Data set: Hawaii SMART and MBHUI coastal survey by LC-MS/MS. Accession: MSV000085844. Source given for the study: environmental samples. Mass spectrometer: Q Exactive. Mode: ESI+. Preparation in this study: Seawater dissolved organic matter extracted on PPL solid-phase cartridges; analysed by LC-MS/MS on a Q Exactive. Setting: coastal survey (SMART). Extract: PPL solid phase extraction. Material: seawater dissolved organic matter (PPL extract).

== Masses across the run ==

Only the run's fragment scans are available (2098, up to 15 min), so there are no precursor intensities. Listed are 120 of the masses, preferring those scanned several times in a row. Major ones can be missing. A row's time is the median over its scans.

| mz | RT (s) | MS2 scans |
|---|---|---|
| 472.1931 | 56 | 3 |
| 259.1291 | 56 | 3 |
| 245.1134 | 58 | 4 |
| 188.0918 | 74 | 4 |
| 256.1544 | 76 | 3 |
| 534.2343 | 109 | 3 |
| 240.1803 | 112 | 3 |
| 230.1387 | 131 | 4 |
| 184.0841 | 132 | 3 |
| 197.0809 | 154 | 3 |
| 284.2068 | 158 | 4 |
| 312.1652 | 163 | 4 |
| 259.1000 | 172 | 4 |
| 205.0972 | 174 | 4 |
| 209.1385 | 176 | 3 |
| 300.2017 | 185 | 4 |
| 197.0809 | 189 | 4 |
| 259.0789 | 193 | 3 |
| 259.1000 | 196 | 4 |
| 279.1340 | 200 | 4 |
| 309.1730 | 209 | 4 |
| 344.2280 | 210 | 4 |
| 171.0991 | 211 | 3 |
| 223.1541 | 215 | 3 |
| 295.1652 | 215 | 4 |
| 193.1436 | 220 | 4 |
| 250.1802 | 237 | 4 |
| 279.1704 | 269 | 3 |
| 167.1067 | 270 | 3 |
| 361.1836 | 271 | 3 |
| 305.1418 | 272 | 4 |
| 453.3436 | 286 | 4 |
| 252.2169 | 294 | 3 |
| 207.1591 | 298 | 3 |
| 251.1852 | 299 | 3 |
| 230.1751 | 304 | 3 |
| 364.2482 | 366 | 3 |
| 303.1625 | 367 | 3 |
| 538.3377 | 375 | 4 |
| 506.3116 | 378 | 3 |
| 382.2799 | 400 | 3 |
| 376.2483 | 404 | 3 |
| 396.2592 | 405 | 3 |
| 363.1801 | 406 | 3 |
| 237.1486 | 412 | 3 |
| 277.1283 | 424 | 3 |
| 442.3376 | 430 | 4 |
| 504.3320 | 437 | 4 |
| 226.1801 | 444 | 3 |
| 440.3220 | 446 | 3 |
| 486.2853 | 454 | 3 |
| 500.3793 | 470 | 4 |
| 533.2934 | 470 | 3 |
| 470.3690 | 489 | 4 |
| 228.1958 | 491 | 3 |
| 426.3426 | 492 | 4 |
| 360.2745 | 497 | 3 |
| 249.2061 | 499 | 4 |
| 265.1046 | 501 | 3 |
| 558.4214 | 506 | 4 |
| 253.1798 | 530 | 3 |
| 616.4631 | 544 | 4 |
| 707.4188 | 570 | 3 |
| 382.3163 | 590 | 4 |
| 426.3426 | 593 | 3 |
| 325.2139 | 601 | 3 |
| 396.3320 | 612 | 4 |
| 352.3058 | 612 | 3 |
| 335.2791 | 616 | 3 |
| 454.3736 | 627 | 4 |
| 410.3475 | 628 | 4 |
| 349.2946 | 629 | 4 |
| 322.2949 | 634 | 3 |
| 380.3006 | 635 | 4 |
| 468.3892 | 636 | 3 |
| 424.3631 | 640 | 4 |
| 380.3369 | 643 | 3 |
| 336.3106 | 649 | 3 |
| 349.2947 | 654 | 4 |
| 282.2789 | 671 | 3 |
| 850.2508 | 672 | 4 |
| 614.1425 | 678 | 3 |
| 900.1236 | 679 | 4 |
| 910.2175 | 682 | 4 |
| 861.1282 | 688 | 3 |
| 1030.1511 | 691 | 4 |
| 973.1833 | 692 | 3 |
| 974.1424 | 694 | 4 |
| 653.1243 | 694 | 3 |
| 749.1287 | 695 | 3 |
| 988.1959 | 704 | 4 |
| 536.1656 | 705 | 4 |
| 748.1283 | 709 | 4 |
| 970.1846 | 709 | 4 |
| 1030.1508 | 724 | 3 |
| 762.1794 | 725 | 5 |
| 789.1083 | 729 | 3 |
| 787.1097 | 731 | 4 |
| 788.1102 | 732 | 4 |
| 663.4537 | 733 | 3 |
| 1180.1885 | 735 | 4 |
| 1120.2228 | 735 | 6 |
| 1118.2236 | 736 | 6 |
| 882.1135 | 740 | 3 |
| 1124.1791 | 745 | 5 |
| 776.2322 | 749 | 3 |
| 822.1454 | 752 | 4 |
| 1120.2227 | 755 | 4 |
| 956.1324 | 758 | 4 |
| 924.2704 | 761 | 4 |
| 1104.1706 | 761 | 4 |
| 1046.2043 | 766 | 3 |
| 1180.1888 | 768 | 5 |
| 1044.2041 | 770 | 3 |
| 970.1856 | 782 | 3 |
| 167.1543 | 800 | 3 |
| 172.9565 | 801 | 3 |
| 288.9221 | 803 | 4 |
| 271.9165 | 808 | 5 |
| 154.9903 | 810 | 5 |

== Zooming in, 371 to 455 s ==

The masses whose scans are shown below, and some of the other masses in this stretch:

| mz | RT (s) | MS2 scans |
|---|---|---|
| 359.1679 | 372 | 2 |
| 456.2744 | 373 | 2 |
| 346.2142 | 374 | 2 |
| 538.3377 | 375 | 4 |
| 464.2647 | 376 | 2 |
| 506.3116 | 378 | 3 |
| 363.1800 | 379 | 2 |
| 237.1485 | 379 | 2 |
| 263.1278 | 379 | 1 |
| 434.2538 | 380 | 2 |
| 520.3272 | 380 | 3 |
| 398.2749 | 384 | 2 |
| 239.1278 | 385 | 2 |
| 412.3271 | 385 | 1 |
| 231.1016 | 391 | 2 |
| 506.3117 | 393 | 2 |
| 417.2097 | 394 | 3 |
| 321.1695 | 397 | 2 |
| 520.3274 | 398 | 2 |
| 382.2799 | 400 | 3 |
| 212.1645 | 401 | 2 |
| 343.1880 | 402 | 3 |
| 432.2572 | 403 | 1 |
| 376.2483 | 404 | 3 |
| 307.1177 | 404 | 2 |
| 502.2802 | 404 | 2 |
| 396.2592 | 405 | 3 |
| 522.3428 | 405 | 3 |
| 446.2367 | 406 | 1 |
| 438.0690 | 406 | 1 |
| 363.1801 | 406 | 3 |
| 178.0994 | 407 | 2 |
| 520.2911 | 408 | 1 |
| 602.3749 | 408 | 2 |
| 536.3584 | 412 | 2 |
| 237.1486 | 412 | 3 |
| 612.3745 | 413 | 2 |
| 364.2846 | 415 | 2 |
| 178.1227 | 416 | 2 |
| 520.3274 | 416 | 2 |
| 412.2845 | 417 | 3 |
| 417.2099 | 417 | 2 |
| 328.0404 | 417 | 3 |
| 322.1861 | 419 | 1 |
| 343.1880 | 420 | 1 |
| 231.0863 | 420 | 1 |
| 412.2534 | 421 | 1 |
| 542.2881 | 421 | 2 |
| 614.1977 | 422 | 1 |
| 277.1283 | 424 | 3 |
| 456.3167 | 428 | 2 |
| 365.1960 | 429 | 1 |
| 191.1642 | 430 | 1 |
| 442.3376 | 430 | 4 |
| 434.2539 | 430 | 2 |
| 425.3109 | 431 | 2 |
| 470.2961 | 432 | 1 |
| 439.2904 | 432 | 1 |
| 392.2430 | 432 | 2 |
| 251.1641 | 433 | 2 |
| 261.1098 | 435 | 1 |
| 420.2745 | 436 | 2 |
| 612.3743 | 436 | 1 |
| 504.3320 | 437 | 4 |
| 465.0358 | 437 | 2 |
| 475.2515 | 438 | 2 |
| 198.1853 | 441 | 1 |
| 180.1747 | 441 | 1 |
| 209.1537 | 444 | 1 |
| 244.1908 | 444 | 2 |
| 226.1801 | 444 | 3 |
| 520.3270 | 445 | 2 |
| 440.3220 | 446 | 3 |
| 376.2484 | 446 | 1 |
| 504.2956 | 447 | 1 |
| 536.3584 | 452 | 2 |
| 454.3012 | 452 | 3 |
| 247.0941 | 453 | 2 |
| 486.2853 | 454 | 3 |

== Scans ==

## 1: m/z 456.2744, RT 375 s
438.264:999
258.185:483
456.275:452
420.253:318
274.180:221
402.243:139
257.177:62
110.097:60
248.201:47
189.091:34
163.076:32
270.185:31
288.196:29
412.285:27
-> The ion is C27H38NO5+.

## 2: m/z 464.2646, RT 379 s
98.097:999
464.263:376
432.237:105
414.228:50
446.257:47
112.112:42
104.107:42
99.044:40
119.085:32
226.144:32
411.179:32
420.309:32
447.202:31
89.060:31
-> The ion is C25H38NO7+.

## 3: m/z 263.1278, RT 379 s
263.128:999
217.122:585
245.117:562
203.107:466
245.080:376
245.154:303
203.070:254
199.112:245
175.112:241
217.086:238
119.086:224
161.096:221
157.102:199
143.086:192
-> The ion is C15H19O4+.

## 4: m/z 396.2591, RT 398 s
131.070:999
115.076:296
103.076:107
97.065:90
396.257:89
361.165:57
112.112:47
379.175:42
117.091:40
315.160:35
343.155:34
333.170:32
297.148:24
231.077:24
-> Ion formula probably C18H38NO8+.

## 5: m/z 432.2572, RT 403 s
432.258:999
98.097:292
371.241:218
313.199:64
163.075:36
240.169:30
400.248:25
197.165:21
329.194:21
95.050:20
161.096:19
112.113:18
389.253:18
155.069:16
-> Fragments with one fitting formula: 112.113 C7H14N+, 98.097 C6H12N+, 95.050 C6H7O+. Ranked ion formulas (unconfirmed): C25H38NO3S+ 0.21; C19H39NNaO8+ 0.11. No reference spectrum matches.

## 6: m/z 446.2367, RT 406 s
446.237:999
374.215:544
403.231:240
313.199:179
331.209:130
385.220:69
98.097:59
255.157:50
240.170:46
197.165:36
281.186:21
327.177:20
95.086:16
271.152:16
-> Fragments with one fitting formula: 98.097 C6H12N+. Ranked ion formulas (unconfirmed): C25H36NO4S+ 0.16. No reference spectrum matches.

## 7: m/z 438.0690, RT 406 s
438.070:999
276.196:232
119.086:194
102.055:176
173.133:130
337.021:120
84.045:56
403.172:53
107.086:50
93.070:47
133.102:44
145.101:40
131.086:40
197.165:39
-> Fragments with one fitting formula: 173.133 C13H17+, 119.086 C9H11+, 107.086 C8H11+, 102.055 C4H8NO2+, 84.045 C4H6NO+. Commonly read as 84.045 (glutamate or glutamine fragment), though other structures fit. No formula scored well. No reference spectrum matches.

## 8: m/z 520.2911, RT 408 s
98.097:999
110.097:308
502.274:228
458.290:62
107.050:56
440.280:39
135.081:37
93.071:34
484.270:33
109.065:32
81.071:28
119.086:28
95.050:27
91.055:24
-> Ion formula probably C28H42NO8+. Another ion of the same compound would help confirm this.

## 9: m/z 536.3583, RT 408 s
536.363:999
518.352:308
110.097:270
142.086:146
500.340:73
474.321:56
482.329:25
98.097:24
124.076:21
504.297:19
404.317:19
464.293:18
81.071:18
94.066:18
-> Fragments with one fitting formula: 142.086 C7H12NO2+, 124.076 C7H10NO+, 110.097 C7H12N+, 98.097 C6H12N+, 81.071 C6H9+. No formula scored well. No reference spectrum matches.

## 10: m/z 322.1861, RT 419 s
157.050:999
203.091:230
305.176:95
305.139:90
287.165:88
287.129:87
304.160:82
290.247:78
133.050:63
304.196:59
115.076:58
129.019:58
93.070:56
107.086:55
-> C14H28NO7+; most likely C14H24O7 as [M+NH4]+. No structure assigned.

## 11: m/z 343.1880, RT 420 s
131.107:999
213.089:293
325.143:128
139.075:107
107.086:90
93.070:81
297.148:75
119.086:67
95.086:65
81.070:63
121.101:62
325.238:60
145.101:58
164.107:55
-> Fragments with one fitting formula: 131.107 C7H15O2+, 119.086 C9H11+, 107.086 C8H11+, 95.086 C7H11+, 93.070 C7H9+. Ranked ion formulas (unconfirmed): C14H32O7P+ 0.14; C19H28NaO4+ 0.14. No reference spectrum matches.

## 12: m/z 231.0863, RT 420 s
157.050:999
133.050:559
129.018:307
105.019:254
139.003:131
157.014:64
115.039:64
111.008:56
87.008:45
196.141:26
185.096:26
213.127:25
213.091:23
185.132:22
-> C10H15O6+; most likely C10H14O6 as [M+H]+. No structure assigned.
Structure candidates, most likely first:
5-ethoxy-3-ethoxycarbonyl-3-hydroxy-5-oxopentanoic acid, CCOC(=O)CC(O)(CC(=O)O)C(=O)OCC as [M+H-H2O]+ 7%
CCOC(=O)CC(=O)CC(=O)C(=O)OCC as [M+H]+ (in silico) 6%
CCOC(=O)CC(O)(CC(=O)OCC)C(=O)O as [M+H-H2O]+ 5%
something else 82%

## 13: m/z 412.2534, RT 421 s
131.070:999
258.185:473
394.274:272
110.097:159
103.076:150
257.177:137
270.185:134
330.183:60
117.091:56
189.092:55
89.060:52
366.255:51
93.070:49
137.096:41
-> Ion formula probably C18H38NO9+. This scan alone may not settle the call.

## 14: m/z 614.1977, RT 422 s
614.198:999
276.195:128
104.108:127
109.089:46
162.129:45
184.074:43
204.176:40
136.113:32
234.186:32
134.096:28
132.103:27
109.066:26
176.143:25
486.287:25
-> Fragments with one fitting formula: 162.129 C11H16N+, 136.113 C9H14N+, 134.096 C9H12N+, 132.103 C6H14NO2+, 104.108 C5H14NO+. Commonly read as 104.108 (choline), though other structures fit. No formula scored well. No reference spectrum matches.

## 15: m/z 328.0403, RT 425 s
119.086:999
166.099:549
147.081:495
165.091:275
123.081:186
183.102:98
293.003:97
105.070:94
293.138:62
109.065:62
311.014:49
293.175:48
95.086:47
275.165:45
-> Fragments with one fitting formula: 123.081 C8H11O+, 119.086 C9H11+, 109.065 C7H9O+, 105.070 C8H9+. Ranked ion formulas (unconfirmed): C14H15ClNO4S+ 0.38. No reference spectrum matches.

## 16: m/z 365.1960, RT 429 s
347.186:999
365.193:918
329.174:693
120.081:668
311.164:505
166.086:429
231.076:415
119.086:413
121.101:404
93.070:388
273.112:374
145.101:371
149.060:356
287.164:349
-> Precursor loses H2O to 347.186. Fragments with one fitting formula: 145.101 C11H13+, 121.101 C9H13+, 120.081 C8H10N+, 119.086 C9H11+, 93.070 C7H9+. Commonly read as 120.081 (phenylalanine immonium), though other structures fit. No formula scored well. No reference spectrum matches.

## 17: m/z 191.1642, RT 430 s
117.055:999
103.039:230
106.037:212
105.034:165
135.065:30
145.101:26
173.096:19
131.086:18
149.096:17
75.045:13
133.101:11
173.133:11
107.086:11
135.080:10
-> No formula scored well. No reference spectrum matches.

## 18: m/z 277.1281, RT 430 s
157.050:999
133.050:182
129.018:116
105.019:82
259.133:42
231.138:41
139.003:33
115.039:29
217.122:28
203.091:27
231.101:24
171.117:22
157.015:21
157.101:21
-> [M+H]+ of C12H20O7; best candidate, uncertain: Triethyl citrate, CCOC(=O)CC(O)(CC(=O)OCC)C(=O)OCC.
Structure candidates for C12H20O7 [M+H]+, most likely first:
Triethyl citrate, CCOC(=O)CC(O)(CC(=O)OCC)C(=O)OCC 62%
something else 38%

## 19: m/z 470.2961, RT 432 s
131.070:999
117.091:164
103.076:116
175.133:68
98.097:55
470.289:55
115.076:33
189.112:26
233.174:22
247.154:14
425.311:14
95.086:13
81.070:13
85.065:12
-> C21H44NO10+; most likely C21H40O10 as [M+NH4]+. No structure assigned.

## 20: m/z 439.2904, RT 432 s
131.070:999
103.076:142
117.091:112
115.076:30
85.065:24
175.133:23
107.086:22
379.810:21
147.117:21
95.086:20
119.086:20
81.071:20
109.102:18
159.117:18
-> C21H43O9+; most likely C21H42O9 as [M+H]+. No structure assigned.
Structure candidates for C21H42O9 [M+H]+, most likely first:
CC(O)COC(C)COC(C)COC(C)COC(C)COC(C)COC(C)C(=O)O (in silico) 15%
CC(O)COC(C)COC(C)COC(C)COC(C)COC(C)COCCC(=O)O 9%
something else 76%

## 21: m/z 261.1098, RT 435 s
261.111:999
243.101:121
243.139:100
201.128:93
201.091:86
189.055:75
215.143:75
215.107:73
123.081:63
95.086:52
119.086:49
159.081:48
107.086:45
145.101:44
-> C13H18NaO4+; most likely C13H18O4 as [M+Na]+. No structure assigned.

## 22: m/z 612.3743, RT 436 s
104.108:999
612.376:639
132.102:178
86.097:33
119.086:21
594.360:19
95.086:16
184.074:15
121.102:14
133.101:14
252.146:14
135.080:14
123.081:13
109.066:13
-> Fragments with one fitting formula: 132.102 C6H14NO2+, 104.108 C5H14NO+. Commonly read as 104.108 (choline), though other structures fit. No formula scored well. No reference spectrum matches.

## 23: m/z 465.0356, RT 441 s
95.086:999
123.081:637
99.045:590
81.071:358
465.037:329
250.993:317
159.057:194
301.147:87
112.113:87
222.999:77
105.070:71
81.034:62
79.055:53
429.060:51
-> Fragments with one fitting formula: 123.081 C8H11O+, 112.113 C7H14N+, 99.045 C5H7O2+, 95.086 C7H11+, 81.071 C6H9+. No formula scored well. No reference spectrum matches.

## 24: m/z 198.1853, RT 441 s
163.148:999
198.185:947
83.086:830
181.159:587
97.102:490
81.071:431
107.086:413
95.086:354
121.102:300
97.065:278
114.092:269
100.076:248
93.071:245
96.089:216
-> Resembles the [M+H-H2O]+ spectrum of 3-hydroxylauric acid (CCCCCCCCCC(O)CC(=O)O, m/z 199.1693); the precursor differs by +HN -O. That gives C12H24NO+. Probably O replaced by NH (such as acid to amide); the site is not known. The link is tentative.

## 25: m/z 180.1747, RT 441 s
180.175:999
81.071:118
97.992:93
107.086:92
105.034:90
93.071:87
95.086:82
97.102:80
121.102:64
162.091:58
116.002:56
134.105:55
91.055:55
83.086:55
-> The ion is C12H22N+. Possibly formed in the source.

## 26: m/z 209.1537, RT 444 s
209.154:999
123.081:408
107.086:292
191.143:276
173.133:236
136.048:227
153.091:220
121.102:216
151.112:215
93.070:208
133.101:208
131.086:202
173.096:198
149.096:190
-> The ion is C13H21O2+.

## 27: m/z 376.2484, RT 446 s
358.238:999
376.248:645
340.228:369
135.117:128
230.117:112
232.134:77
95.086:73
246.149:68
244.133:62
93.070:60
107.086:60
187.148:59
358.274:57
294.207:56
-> The ion is C22H34NO4+.

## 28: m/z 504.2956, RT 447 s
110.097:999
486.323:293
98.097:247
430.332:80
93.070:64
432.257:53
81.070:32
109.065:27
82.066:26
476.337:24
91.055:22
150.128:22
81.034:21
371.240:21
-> The ion is C28H42NO7+. Another ion of the same compound would help confirm this.

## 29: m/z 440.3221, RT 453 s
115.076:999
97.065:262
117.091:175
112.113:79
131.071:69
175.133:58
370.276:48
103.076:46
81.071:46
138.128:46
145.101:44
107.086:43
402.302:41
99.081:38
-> C21H46NO8+; most likely C21H42O8 as [M+NH4]+. No structure assigned.

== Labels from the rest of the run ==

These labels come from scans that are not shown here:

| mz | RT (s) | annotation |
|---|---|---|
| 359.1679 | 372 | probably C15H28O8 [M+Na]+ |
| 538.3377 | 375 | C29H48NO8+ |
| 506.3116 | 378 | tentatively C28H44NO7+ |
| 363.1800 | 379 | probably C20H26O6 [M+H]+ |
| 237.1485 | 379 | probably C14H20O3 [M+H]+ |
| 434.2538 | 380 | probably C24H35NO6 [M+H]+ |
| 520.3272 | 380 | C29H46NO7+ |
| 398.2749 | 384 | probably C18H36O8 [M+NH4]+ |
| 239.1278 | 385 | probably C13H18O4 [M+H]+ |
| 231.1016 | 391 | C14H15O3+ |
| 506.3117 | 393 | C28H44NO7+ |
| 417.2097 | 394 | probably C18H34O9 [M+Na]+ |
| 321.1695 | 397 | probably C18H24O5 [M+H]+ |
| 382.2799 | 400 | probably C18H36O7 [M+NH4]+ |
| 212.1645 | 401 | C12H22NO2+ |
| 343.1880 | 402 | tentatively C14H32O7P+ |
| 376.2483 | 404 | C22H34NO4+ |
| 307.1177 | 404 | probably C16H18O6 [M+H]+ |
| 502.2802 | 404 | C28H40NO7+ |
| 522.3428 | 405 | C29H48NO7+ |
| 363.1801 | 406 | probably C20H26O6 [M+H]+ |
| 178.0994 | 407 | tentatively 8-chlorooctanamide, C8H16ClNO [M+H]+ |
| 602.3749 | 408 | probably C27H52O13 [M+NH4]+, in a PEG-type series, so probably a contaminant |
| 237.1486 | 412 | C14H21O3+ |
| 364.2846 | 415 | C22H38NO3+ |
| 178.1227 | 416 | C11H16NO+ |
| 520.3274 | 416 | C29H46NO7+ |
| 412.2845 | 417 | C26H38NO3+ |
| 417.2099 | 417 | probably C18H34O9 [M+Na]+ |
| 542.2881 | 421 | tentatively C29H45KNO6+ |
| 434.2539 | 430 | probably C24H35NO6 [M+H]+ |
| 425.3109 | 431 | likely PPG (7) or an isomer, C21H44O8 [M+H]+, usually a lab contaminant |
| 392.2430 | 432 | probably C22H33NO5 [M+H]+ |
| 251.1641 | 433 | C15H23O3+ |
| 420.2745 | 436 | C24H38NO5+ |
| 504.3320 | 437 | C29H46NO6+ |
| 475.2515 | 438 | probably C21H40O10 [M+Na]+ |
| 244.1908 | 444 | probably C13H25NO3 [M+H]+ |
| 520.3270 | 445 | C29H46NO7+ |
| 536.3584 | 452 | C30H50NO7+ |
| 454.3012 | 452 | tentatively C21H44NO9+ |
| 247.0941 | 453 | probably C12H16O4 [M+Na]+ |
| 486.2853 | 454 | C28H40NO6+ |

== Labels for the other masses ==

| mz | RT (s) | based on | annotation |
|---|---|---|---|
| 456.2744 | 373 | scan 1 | C27H38NO5+ |
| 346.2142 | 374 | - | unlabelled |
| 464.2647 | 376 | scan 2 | C25H38NO7+ |
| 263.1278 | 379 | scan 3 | C15H19O4+ |
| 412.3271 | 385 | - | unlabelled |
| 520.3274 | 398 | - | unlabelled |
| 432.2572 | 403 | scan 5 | unlabelled |
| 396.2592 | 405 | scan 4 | tentatively C18H38NO8+ |
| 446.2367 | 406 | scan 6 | unlabelled |
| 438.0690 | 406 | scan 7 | unlabelled |
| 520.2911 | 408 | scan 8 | tentatively C28H42NO8+ |
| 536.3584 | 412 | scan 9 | unlabelled |
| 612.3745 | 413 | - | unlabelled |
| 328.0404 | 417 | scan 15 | unlabelled |
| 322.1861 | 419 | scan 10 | probably C14H24O7 [M+NH4]+ |
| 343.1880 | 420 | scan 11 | unlabelled |
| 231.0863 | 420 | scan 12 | probably C10H14O6 [M+H]+ |
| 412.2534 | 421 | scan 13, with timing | probably [M+NH4]+ of the molecule that gives 417.2099 (C18H34O9) |
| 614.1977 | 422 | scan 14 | unlabelled |
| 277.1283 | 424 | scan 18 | tentatively Triethyl citrate, C12H20O7 [M+H]+, usually a lab contaminant |
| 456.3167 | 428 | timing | probably [M+NH4]+ of the molecule that gives 439.2904 (C21H42O9) |
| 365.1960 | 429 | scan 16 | unlabelled |
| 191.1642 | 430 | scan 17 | unlabelled |
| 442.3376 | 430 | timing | probably [M+NH4]+ of the molecule that gives 425.3109 (likely PPG (7) or an isomer), usually a lab contaminant |
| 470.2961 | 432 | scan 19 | probably C21H40O10 [M+NH4]+ |
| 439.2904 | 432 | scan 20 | probably C21H42O9 [M+H]+ |
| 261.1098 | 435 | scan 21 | probably C13H18O4 [M+Na]+ |
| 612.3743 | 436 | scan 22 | unlabelled |
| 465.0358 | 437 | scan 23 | unlabelled |
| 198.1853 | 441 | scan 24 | C12H24NO+ |
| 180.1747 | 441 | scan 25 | C12H22N+ |
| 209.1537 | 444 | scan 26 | C13H21O2+ |
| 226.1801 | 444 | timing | probably [M+H-H2O]+ of the molecule that gives 244.1908 (C13H25NO3) |
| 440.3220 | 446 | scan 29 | probably C21H42O8 [M+NH4]+ |
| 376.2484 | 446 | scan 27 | C22H34NO4+ |
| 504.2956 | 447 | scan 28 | probably C28H42NO7+ |

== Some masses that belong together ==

- At 417 s, 2 masses probably come from one molecule, C18H34O9: 417.2099 [M+Na]+ and 412.2534 [M+NH4]+.
- At 431 s, 2 masses probably come from one molecule, likely PPG (7) or an isomer (C21H44O8), usually a lab contaminant: 425.3109 [M+H]+ and 442.3376 [M+NH4]+.
- At 432 s, 2 masses probably come from one molecule, C21H42O9: 439.2904 [M+H]+ and 456.3167 [M+NH4]+.
- At 444 s, 2 masses probably come from one molecule, C13H25NO3: 244.1908 [M+H]+ and 226.1801 [M+H-H2O]+.